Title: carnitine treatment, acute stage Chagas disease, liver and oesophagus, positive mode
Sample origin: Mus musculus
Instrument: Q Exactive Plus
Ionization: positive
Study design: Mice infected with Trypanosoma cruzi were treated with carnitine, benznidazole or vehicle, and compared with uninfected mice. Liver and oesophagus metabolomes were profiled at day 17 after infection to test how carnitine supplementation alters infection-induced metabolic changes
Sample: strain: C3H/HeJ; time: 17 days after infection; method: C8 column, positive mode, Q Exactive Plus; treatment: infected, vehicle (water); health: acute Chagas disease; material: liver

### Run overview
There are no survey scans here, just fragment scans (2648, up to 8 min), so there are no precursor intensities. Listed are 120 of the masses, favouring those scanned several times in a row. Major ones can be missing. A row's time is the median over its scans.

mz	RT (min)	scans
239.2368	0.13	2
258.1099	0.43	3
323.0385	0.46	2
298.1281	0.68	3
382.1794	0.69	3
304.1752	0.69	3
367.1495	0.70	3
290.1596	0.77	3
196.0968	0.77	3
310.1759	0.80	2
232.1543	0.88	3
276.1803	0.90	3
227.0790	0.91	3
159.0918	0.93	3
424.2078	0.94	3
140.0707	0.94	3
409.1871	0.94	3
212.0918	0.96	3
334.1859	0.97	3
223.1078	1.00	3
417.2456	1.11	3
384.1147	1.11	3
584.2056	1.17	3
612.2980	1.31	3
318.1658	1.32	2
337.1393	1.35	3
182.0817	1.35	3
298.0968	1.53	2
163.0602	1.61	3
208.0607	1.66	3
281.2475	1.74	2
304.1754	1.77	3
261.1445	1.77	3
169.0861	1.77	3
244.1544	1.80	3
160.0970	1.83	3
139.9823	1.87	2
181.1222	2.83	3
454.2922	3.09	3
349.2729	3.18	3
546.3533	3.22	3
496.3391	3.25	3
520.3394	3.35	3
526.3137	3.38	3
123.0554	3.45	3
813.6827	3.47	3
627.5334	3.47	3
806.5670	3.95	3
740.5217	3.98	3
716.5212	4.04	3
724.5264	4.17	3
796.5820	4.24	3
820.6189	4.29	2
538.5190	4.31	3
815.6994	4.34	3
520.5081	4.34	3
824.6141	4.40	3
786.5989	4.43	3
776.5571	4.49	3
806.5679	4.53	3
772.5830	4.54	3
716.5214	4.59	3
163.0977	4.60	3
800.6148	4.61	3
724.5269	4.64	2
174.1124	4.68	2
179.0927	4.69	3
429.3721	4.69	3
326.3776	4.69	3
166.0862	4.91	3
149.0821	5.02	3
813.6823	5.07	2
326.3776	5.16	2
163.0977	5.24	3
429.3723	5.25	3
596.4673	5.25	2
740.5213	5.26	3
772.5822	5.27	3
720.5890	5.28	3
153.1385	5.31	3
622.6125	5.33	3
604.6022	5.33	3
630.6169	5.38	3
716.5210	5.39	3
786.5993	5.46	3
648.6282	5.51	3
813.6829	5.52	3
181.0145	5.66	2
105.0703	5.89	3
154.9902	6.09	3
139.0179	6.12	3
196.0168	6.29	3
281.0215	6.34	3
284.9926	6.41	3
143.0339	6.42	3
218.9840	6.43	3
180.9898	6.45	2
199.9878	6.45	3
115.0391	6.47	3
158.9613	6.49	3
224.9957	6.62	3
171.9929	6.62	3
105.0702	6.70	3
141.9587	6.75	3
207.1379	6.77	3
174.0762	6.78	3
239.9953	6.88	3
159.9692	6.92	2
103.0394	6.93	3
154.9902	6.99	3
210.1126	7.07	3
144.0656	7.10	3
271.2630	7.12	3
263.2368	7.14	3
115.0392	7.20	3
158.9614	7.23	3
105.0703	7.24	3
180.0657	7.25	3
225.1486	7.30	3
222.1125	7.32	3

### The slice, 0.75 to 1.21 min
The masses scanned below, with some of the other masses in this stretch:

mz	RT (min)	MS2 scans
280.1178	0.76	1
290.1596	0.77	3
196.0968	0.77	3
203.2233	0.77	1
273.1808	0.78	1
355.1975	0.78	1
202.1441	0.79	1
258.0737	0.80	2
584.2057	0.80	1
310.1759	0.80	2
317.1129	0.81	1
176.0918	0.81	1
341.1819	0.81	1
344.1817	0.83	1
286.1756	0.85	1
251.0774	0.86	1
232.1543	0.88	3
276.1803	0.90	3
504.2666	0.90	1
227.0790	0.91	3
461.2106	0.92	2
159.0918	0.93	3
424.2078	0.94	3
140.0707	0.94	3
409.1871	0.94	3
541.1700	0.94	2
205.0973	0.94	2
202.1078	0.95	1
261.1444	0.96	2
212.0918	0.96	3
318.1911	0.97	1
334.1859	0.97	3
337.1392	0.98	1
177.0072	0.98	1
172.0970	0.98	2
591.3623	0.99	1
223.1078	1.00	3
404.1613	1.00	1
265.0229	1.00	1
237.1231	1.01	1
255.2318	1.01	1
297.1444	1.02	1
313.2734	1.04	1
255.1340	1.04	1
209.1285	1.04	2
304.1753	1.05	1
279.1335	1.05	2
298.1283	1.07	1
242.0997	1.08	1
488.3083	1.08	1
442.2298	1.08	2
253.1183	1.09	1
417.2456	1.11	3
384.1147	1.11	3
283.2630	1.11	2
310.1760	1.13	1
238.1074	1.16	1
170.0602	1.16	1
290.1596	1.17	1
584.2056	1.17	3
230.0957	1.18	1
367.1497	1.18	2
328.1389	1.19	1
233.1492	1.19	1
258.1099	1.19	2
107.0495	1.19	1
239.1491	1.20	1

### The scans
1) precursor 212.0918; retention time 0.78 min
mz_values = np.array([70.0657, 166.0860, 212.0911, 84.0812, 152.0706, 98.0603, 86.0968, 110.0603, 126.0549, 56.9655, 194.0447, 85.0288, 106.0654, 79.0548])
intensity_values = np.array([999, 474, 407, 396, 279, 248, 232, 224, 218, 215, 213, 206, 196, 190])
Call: Composition C10H14NO4+; not identified further. Confidence 0.99.
Candidates for C10H13NO4 [M+H]+, with the chance of each: Farinomalein, CC(C)C1=CC(=O)N(CCC(=O)O)C1=O (0.06) | 3-[4-(2-carboxyethyl)-1H-pyrrol-3-yl]propanoic acid, O=C(O)CCc1c[nH]cc1CCC(=O)O (0.05) | not listed (0.89)
Peak formulas, by exact mass: 212.0911 C10H14NO4+ precursor | 166.0860 C9H12NO2+ | 152.0706 C8H10NO2+ | 126.0549 C6H8NO2+ | 110.0603 C6H8NO+ | 106.0654 C7H8N+ | 98.0603 C5H8NO+ | 85.0288 C4H5O2+ | 84.0812 C5H10N+ | 79.0548 C6H7+ | 70.0657 C4H8N+

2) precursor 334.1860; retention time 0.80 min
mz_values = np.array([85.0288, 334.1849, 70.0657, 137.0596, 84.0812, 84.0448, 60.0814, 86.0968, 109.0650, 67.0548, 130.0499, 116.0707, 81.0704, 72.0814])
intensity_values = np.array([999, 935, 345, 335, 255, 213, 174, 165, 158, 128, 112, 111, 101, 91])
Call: Probably CAR 8:1;O3, C15H27NO7, as [M+H]+. Confidence 0.80.
Peak formulas, by exact mass: 334.1849 C15H28NO7+ precursor | 137.0596 C8H9O2+ | 130.0499 C5H8NO3+ | 116.0707 C5H10NO2+ | 109.0650 C7H9O+ | 86.0968 C5H12N+ | 85.0288 C4H5O2+ | 84.0812 C5H10N+ | 84.0448 C4H6NO+ | 81.0704 C6H9+ | 72.0814 C4H10N+ | 70.0657 C4H8N+ | 67.0548 C5H7+ | 60.0814 C3H10N+

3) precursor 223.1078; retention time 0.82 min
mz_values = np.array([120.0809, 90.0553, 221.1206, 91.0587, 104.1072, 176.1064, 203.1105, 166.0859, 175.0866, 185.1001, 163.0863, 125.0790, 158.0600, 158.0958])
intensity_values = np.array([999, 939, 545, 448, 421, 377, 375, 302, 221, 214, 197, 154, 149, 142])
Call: Tentative composition C11H15N2O3+. Confidence 0.66.
Candidates for C11H14N2O3 [M+H]+, with the chance of each: Glycyl-phenylalanine, NCC(=O)NC(Cc1ccccc1)C(=O)O (0.38) | not listed (0.62)
Peak formulas, by exact mass: 175.0866 C10H11N2O+ | 166.0859 C9H12NO2+ | 163.0863 C9H11N2O+ | 158.0600 C10H8NO+ | 120.0809 C8H10N+ | 90.0553 C3H8NO2+

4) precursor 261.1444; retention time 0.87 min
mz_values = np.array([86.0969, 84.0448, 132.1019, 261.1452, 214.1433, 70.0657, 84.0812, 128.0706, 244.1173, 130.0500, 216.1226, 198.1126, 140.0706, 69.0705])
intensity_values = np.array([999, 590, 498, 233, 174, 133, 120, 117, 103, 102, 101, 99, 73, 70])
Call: Formula C11H20N2O5, ion [M+H]+. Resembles gamma-Glutamylleucine (OC(=O)C(CC(C)C)NC(=O)CCC(N)C(=O)O) but not peak for peak; possibly an isomer. Belongs to Organic acids and derivatives / Carboxylic acids and derivatives.
Peak formulas, by exact mass: 261.1452 C11H21N2O5+ precursor | 198.1126 C10H16NO3+ | 132.1019 C6H14NO2+ | 130.0500 C5H8NO3+ | 86.0969 C5H12N+ | 84.0448 C4H6NO+

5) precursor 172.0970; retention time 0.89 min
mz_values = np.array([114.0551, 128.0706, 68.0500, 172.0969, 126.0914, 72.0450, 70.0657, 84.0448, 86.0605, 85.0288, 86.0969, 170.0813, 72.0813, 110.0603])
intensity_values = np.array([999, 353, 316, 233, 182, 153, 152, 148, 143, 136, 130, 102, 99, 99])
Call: Composition C8H14NO3+; not identified further. Confidence 0.98.
Peak formulas, by exact mass: 172.0969 C8H14NO3+ precursor | 128.0706 C6H10NO2+ | 126.0914 C7H12NO+ | 114.0551 C5H8NO2+ | 110.0603 C6H8NO+ | 86.0969 C5H12N+ | 86.0605 C4H8NO+ | 85.0288 C4H5O2+ | 84.0448 C4H6NO+ | 72.0813 C4H10N+ | 72.0450 C3H6NO+ | 70.0657 C4H8N+ | 68.0500 C4H6N+

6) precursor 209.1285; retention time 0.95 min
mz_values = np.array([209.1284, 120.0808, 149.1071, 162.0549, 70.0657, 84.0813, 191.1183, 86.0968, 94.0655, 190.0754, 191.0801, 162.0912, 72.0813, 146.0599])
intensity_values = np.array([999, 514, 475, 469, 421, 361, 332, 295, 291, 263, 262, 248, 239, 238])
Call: Tentative composition C11H17N2O2+. Confidence 0.80.
Peak formulas, by exact mass: 209.1284 C11H17N2O2+ precursor | 191.1183 C11H15N2O+ | 162.0912 C10H12NO+ | 149.1071 C9H13N2+ | 146.0599 C9H8NO+ | 120.0808 C8H10N+ | 94.0655 C6H8N+ | 86.0968 C5H12N+ | 84.0813 C5H10N+ | 72.0813 C4H10N+ | 70.0657 C4H8N+

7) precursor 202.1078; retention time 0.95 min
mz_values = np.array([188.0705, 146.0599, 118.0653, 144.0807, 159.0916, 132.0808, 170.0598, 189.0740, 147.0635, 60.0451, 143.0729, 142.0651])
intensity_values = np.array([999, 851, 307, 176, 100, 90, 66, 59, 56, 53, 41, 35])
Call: Low-mass fragments fit 159.0916 C10H11N2+, 60.0451 C2H6NO+.

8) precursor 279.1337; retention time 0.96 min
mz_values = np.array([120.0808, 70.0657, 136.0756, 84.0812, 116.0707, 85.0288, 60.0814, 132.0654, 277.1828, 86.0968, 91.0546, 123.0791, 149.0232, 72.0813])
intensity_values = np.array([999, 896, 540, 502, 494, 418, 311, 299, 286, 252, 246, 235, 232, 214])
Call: Tentative composition C14H19N2O4+. Confidence 0.53.
Candidates for C14H18N2O4 [M+H]+, with the chance of each: tyrosyl-proline, NC(Cc1ccc(O)cc1)C(=O)N1CCCC1C(=O)O (0.16) | NC(Cc1ccccc1)C(=O)N1CC(O)CC1C(=O)O (0.04) | not listed (0.80)
Peak formulas, by exact mass: 149.0232 C8H5O3+ | 136.0756 C8H10NO+ | 132.0654 C5H10NO3+ | 120.0808 C8H10N+ | 116.0707 C5H10NO2+ | 91.0546 C7H7+ | 86.0968 C5H12N+ | 85.0288 C4H5O2+ | 84.0812 C5H10N+ | 72.0813 C4H10N+ | 70.0657 C4H8N+ | 60.0814 C3H10N+

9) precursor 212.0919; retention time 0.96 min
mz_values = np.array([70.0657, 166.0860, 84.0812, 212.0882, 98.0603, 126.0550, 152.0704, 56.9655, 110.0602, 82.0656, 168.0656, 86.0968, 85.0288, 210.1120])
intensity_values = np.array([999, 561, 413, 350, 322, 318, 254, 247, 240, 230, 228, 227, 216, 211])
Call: Composition C10H14NO4+; not identified further. This scan alone may not settle the call. Confidence 0.92.
Peak formulas, by exact mass: 168.0656 C8H10NO3+ | 166.0860 C9H12NO2+ | 152.0704 C8H10NO2+ | 126.0550 C6H8NO2+ | 110.0602 C6H8NO+ | 98.0603 C5H8NO+ | 85.0288 C4H5O2+ | 84.0812 C5H10N+ | 82.0656 C5H8N+ | 70.0657 C4H8N+

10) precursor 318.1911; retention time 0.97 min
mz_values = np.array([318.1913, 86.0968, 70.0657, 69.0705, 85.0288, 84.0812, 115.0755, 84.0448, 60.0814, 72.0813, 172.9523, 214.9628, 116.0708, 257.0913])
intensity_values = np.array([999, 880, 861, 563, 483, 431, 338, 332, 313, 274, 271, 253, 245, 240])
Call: CAR 8:1;O2, C15H27NO6, [M+H]+; acylcarnitine by its class-specific fragments.
Peak formulas, by exact mass: 318.1913 C15H28NO6+ precursor | 116.0708 C5H10NO2+ | 115.0755 C6H11O2+ | 86.0968 C5H12N+ | 85.0288 C4H5O2+ | 84.0812 C5H10N+ | 84.0448 C4H6NO+ | 72.0813 C4H10N+ | 70.0657 C4H8N+ | 69.0705 C5H9+ | 60.0814 C3H10N+

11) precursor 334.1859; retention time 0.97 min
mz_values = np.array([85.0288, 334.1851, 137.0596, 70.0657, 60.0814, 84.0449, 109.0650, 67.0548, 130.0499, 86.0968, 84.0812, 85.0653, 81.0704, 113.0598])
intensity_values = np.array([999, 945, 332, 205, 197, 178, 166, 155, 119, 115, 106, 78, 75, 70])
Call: Probably CAR 8:1;O3, C15H27NO7, as [M+H]+. Confidence 0.81.
Peak formulas, by exact mass: 334.1851 C15H28NO7+ precursor | 137.0596 C8H9O2+ | 130.0499 C5H8NO3+ | 113.0598 C6H9O2+ | 109.0650 C7H9O+ | 86.0968 C5H12N+ | 85.0653 C5H9O+ | 85.0288 C4H5O2+ | 84.0812 C5H10N+ | 84.0449 C4H6NO+ | 81.0704 C6H9+ | 70.0657 C4H8N+ | 67.0548 C5H7+ | 60.0814 C3H10N+

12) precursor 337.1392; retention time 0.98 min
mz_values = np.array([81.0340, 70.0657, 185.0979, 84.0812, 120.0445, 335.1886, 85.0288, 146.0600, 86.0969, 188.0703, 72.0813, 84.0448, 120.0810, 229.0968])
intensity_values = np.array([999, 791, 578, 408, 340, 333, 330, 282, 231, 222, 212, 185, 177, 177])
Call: Tentative composition C16H21N2O6+. Confidence 0.55.
Peak formulas, by exact mass: 229.0968 C13H13N2O2+ | 188.0703 C11H10NO2+ | 146.0600 C9H8NO+ | 120.0810 C8H10N+ | 120.0445 C7H6NO+ | 86.0969 C5H12N+ | 85.0288 C4H5O2+ | 84.0812 C5H10N+ | 84.0448 C4H6NO+ | 81.0340 C5H5O+ | 72.0813 C4H10N+ | 70.0657 C4H8N+

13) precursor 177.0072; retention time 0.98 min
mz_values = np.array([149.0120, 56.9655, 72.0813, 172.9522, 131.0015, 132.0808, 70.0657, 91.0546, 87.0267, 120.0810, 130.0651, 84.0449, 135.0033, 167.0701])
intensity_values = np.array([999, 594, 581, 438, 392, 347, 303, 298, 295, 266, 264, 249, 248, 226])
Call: Probably not a sample metabolite as such: iron adduct ion, FeC2H9N4O2+. This scan alone may not settle the call. Confidence 0.92.

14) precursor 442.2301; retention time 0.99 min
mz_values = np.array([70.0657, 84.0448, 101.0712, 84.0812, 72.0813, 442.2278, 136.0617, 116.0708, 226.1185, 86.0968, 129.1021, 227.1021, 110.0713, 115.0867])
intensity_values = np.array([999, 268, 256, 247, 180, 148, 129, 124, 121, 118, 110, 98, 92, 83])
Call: Likely formula C19H31N5O7 ([M+H]+, ion C19H32N5O7+). Confidence 0.90. Likely class: Polypeptides.
Peak formulas, by exact mass: 442.2278 C19H32N5O7+ precursor | 226.1185 C10H16N3O3+ | 129.1021 C6H13N2O+ | 116.0708 C5H10NO2+ | 115.0867 C5H11N2O+ | 110.0713 C5H8N3+ | 101.0712 C4H9N2O+ | 86.0968 C5H12N+ | 84.0812 C5H10N+ | 84.0448 C4H6NO+ | 72.0813 C4H10N+ | 70.0657 C4H8N+

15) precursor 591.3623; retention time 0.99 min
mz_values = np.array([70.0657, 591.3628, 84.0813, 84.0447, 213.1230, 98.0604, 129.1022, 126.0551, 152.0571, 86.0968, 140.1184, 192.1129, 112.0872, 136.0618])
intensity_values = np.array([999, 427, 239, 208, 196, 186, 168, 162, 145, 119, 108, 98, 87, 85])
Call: Low-mass fragments fit 140.1184 C7H14N3+, 126.0551 C6H8NO2+, 112.0872 C5H10N3+, 98.0604 C5H8NO+, 86.0968 C5H12N+, 84.0813 C5H10N+, 84.0447 C4H6NO+, 70.0657 C4H8N+.

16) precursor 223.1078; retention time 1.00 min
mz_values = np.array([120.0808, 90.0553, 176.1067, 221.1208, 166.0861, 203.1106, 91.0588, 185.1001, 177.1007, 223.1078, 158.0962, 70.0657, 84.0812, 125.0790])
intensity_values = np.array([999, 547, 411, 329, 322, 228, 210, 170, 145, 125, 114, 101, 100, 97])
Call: Tentatively Glycyl-phenylalanine, NCC(=O)NC(Cc1ccccc1)C(=O)O or a related isomer (C11H14N2O3, [M+H]+). Confidence 0.58. Likely class: Carboxylic acids and derivatives.
Peak formulas, by exact mass: 223.1078 C11H15N2O3+ precursor | 166.0861 C9H12NO2+ | 120.0808 C8H10N+ | 90.0553 C3H8NO2+ | 84.0812 C5H10N+ | 70.0657 C4H8N+

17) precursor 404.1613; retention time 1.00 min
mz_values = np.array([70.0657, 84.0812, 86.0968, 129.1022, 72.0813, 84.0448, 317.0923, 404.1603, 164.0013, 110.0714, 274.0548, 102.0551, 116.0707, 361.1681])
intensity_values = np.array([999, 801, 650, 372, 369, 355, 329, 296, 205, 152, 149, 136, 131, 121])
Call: Low-mass fragments fit 116.0707 C5H10NO2+, 110.0714 C5H8N3+, 102.0551 C4H8NO2+, 86.0968 C5H12N+, 84.0812 C5H10N+, 84.0448 C4H6NO+, 72.0813 C4H10N+, 70.0657 C4H8N+.

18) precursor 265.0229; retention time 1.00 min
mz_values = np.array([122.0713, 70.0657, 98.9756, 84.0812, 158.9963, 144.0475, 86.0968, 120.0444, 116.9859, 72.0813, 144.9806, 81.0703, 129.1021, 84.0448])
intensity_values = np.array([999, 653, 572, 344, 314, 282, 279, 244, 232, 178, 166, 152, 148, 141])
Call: Low-mass fragments fit 84.0812 C5H10N+, 84.0448 C4H6NO+, 70.0657 C4H8N+.

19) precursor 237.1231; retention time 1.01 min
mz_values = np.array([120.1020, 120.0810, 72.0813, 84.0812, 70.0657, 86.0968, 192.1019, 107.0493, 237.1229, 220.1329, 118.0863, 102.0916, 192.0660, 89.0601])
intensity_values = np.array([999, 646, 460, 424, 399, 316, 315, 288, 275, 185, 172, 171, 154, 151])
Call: Tentative composition C12H17N2O3+. Confidence 0.87.
Peak formulas, by exact mass: 237.1229 C12H17N2O3+ precursor | 192.1019 C11H14NO2+ | 192.0660 C10H10NO3+ | 120.0810 C8H10N+ | 118.0863 C5H12NO2+ | 107.0493 C7H7O+ | 102.0916 C5H12NO+ | 86.0968 C5H12N+ | 84.0812 C5H10N+ | 72.0813 C4H10N+ | 70.0657 C4H8N+

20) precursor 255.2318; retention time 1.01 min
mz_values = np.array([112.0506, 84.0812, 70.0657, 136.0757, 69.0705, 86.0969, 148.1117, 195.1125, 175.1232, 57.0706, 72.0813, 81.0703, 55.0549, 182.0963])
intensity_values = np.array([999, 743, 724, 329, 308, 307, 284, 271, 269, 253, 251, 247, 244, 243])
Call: Low-mass fragments fit 81.0703 C6H9+, 69.0705 C5H9+, 57.0706 C4H9+, 55.0549 C4H7+.

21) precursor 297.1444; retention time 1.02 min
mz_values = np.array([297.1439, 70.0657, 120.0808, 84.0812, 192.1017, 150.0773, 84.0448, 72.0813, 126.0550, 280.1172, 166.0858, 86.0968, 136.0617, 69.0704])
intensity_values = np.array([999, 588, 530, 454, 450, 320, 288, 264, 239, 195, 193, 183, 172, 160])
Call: Tentative composition C14H21N2O5+. Confidence 0.52.
Peak formulas, by exact mass: 297.1439 C14H21N2O5+ precursor | 192.1017 C11H14NO2+ | 166.0858 C9H12NO2+ | 150.0773 C5H12NO4+ | 136.0617 C4H10NO4+ | 126.0550 C6H8NO2+ | 120.0808 C8H10N+ | 86.0968 C5H12N+ | 84.0812 C5H10N+ | 84.0448 C4H6NO+ | 72.0813 C4H10N+ | 70.0657 C4H8N+ | 69.0704 C5H9+

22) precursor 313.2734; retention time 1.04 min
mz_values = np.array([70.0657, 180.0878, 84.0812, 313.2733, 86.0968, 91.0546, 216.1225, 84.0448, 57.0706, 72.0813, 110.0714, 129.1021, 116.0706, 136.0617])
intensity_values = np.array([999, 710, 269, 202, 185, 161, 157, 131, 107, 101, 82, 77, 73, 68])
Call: Low-mass fragments fit 110.0714 C5H8N3+, 91.0546 C7H7+, 86.0968 C5H12N+, 84.0812 C5H10N+, 84.0448 C4H6NO+, 72.0813 C4H10N+, 70.0657 C4H8N+, 57.0706 C4H9+.

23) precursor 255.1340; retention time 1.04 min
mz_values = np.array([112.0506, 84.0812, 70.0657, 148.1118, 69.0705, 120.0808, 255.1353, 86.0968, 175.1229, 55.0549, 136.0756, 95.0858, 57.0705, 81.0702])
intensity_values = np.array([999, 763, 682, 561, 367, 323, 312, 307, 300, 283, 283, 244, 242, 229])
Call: Tentative composition C12H19N2O4+. Another ion of the same compound would help confirm this. Confidence 0.81.
Peak formulas, by exact mass: 255.1353 C12H19N2O4+ precursor | 175.1229 C11H15N2+ | 148.1118 C10H14N+ | 136.0756 C8H10NO+ | 120.0808 C8H10N+ | 95.0858 C7H11+ | 86.0968 C5H12N+ | 84.0812 C5H10N+ | 81.0702 C6H9+ | 70.0657 C4H8N+ | 69.0705 C5H9+ | 57.0705 C4H9+ | 55.0549 C4H7+

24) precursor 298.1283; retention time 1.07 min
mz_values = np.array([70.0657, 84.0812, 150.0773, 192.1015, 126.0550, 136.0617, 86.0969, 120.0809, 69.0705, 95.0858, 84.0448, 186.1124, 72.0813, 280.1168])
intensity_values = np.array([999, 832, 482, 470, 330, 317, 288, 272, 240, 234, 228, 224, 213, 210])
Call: Likely formula C14H19NO6 ([M+H]+, ion C14H20NO6+). This scan alone may not settle the call. Confidence 0.75.
Peak formulas, by exact mass: 192.1015 C11H14NO2+ | 186.1124 C9H16NO3+ | 150.0773 C5H12NO4+ | 126.0550 C6H8NO2+ | 120.0809 C8H10N+ | 95.0858 C7H11+ | 86.0969 C5H12N+ | 84.0812 C5H10N+ | 84.0448 C4H6NO+ | 72.0813 C4H10N+ | 70.0657 C4H8N+ | 69.0705 C5H9+

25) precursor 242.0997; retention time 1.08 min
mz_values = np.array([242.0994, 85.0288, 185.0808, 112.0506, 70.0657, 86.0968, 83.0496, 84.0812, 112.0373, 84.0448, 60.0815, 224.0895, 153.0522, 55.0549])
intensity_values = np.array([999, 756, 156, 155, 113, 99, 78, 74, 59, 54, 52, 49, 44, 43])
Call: Likely formula C9H17NO5 ([M+Na]+, ion C9H17NNaO5+). This scan alone may not settle the call. Confidence 0.77.
Candidates for C9H17NO5 [M+Na]+, with the chance of each: pantothenic acid, CC(C)(CO)C(O)C(=O)NCCC(=O)O (0.10) | 3-[(2,4-dihydroxy-4-methylpentanoyl)amino]propanoic acid, CC(C)(O)CC(O)C(=O)NCCC(=O)O (0.04) | not listed (0.86)
Peak formulas, by exact mass: 242.0994 C9H17NNaO5+ precursor | 224.0895 C9H15NNaO4+ | 185.0808 C9H13O4+ | 153.0522 C6H10NaO3+ | 112.0373 C3H7NNaO2+ | 86.0968 C5H12N+ | 85.0288 C4H5O2+ | 84.0812 C5H10N+ | 84.0448 C4H6NO+ | 83.0496 C5H7O+ | 70.0657 C4H8N+ | 60.0815 C3H10N+ | 55.0549 C4H7+

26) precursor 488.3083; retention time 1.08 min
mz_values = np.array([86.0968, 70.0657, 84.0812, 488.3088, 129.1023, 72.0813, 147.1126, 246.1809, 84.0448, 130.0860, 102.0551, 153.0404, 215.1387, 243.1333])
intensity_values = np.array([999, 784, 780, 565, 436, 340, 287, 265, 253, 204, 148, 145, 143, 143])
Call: Tentative composition C22H42N5O7+. Confidence 0.89. Likely class: Polypeptides.
Peak formulas, by exact mass: 488.3088 C22H42N5O7+ precursor | 246.1809 C11H24N3O3+ | 243.1333 C9H17N5O3+• | 215.1387 C10H19N2O3+ | 147.1126 C6H15N2O2+ | 130.0860 C6H12NO2+ | 129.1023 C6H13N2O+ | 102.0551 C4H8NO2+ | 86.0968 C5H12N+ | 84.0812 C5H10N+ | 84.0448 C4H6NO+ | 72.0813 C4H10N+ | 70.0657 C4H8N+

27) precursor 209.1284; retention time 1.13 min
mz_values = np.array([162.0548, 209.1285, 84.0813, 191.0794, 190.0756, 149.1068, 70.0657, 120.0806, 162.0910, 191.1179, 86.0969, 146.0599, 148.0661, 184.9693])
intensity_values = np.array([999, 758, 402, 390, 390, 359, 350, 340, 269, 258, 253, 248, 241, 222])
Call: Tentative composition C11H17N2O2+. Confidence 0.54.
Peak formulas, by exact mass: 209.1285 C11H17N2O2+ precursor | 191.1179 C11H15N2O+ | 162.0910 C10H12NO+ | 149.1068 C9H13N2+ | 146.0599 C9H8NO+ | 120.0806 C8H10N+ | 86.0969 C5H12N+ | 84.0813 C5H10N+ | 70.0657 C4H8N+

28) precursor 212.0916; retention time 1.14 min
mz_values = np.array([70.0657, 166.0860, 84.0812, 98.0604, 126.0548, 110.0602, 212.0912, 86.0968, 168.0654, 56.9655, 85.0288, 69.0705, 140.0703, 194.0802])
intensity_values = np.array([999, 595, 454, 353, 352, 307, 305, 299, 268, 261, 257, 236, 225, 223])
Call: Composition C10H14NO4+; not identified further. This scan alone may not settle the call. Confidence 0.96.
Peak formulas, by exact mass: 212.0912 C10H14NO4+ precursor | 168.0654 C8H10NO3+ | 166.0860 C9H12NO2+ | 140.0703 C7H10NO2+ | 126.0548 C6H8NO2+ | 110.0602 C6H8NO+ | 98.0604 C5H8NO+ | 85.0288 C4H5O2+ | 84.0812 C5H10N+ | 70.0657 C4H8N+ | 69.0705 C5H9+

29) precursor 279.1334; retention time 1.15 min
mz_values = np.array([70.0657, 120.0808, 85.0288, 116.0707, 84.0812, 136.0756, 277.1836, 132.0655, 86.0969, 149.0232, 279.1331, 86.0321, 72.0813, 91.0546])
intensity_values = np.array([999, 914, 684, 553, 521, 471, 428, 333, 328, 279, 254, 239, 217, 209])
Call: Tentatively tyrosyl-proline, NC(Cc1ccc(O)cc1)C(=O)N1CCCC1C(=O)O or a related isomer (C14H18N2O4, [M+H]+). This scan alone may not settle the call. Confidence 0.61.
Candidates for C14H18N2O4 [M+H]+, with the chance of each: tyrosyl-proline, NC(Cc1ccc(O)cc1)C(=O)N1CCCC1C(=O)O (0.17) | not listed (0.83)
Peak formulas, by exact mass: 279.1331 C14H19N2O4+ precursor | 149.0232 C8H5O3+ | 136.0756 C8H10NO+ | 132.0655 C5H10NO3+ | 120.0808 C8H10N+ | 116.0707 C5H10NO2+ | 91.0546 C7H7+ | 86.0969 C5H12N+ | 85.0288 C4H5O2+ | 84.0812 C5H10N+ | 72.0813 C4H10N+ | 70.0657 C4H8N+

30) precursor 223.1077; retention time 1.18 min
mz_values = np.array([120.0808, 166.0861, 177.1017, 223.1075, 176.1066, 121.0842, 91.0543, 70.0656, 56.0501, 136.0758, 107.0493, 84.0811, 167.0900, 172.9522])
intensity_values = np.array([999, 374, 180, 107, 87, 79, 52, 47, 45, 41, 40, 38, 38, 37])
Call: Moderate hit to Glycyl-L-phenylalanine, NCC(=O)NC(Cc1ccccc1)C(=O)O; C11H14N2O3 as [M+H]+. The formula is firmer than the structure.
Peak formulas, by exact mass: 223.1075 C11H15N2O3+ precursor | 177.1017 C10H13N2O+ | 166.0861 C9H12NO2+ | 120.0808 C8H10N+ | 107.0493 C7H7O+ | 91.0543 C7H7+ | 84.0811 C5H10N+ | 70.0656 C4H8N+

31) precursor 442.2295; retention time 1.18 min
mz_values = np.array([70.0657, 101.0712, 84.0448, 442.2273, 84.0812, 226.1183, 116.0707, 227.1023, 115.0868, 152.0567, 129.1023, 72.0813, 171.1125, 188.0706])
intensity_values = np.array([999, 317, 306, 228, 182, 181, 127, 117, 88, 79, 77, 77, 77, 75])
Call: Likely formula C19H31N5O7 ([M+H]+, ion C19H32N5O7+). Confidence 0.89. Likely class: Polypeptides.
Peak formulas, by exact mass: 442.2273 C19H32N5O7+ precursor | 227.1023 C10H15N2O4+ | 226.1183 C10H16N3O3+ | 188.0706 C11H10NO2+ | 171.1125 C8H15N2O2+ | 152.0567 C5H6N5O+ | 129.1023 C6H13N2O+ | 116.0707 C5H10NO2+ | 115.0868 C5H11N2O+ | 101.0712 C4H9N2O+ | 84.0812 C5H10N+ | 84.0448 C4H6NO+ | 72.0813 C4H10N+ | 70.0657 C4H8N+

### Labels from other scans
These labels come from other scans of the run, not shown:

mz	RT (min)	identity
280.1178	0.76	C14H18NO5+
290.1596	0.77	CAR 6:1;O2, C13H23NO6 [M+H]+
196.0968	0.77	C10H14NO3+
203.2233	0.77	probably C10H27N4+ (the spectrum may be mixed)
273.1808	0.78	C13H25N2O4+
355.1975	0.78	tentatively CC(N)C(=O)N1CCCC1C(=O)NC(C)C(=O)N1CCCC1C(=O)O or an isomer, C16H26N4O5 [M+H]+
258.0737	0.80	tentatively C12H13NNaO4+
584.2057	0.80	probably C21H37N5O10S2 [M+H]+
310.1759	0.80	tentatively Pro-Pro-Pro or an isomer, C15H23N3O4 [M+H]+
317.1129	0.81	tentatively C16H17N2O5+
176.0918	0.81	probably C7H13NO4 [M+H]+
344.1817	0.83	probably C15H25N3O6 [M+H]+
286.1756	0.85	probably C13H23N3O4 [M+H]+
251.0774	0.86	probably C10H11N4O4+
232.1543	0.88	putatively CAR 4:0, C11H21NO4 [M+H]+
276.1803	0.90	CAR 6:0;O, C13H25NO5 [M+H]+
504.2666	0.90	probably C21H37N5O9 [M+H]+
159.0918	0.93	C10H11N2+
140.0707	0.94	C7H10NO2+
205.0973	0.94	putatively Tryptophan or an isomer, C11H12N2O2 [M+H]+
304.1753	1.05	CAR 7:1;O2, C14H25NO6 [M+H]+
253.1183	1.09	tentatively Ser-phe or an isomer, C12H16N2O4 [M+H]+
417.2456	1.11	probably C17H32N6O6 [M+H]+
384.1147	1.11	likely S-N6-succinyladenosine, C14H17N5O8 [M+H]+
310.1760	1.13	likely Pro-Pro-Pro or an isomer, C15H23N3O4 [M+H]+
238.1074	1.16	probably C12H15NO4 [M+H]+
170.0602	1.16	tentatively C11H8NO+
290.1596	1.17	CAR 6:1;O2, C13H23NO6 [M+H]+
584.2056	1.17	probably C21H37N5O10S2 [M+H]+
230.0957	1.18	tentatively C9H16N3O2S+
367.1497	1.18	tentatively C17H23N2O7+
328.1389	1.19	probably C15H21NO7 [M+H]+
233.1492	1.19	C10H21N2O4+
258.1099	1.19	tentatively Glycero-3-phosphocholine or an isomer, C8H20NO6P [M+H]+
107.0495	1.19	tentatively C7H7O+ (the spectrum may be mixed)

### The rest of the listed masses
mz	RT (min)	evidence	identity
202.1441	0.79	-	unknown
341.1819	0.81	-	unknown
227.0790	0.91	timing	probably [M+Na]+ of the molecule that gives 205.0973 (putatively Tryptophan or an isomer)
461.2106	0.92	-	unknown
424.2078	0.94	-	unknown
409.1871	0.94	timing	probably [2M+H]+ of the molecule that gives 205.0973 (putatively Tryptophan or an isomer)
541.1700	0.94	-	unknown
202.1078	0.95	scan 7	unknown
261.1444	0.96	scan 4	tentatively gamma-Glutamylleucine or an isomer, C11H20N2O5 [M+H]+
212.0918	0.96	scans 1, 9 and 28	C10H14NO4+
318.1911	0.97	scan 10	CAR 8:1;O2, C15H27NO6 [M+H]+
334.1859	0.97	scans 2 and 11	likely CAR 8:1;O3, C15H27NO7 [M+H]+
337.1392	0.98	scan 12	tentatively C16H21N2O6+
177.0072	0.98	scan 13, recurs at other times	probably an iron adduct ion (perhaps background, or a peak's tail)
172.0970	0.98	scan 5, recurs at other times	C8H14NO3+ (perhaps background, or a peak's tail)
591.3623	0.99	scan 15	unknown
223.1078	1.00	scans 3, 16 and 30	tentatively Glycyl-phenylalanine or an isomer, C11H14N2O3 [M+H]+
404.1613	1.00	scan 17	unknown
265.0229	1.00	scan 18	unknown
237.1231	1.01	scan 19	tentatively C12H17N2O3+
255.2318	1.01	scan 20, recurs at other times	unknown (perhaps background, or a peak's tail)
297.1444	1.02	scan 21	tentatively C14H21N2O5+
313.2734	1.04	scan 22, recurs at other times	unknown (perhaps background, or a peak's tail)
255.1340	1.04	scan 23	tentatively C12H19N2O4+
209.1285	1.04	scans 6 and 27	tentatively C11H17N2O2+
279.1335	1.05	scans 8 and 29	tentatively tyrosyl-proline or an isomer, C14H18N2O4 [M+H]+
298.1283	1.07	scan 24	probably C14H19NO6 [M+H]+
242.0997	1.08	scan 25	probably C9H17NO5 [M+Na]+
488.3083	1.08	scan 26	tentatively C22H42N5O7+
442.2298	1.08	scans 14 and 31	probably C19H31N5O7 [M+H]+
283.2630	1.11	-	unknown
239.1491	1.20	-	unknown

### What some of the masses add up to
- At 0.94 min, 3 masses probably come from one molecule, putatively Tryptophan or an isomer (C11H12N2O2): 205.0973 [M+H]+, 227.0790 [M+Na]+ and 409.1871 [2M+H]+.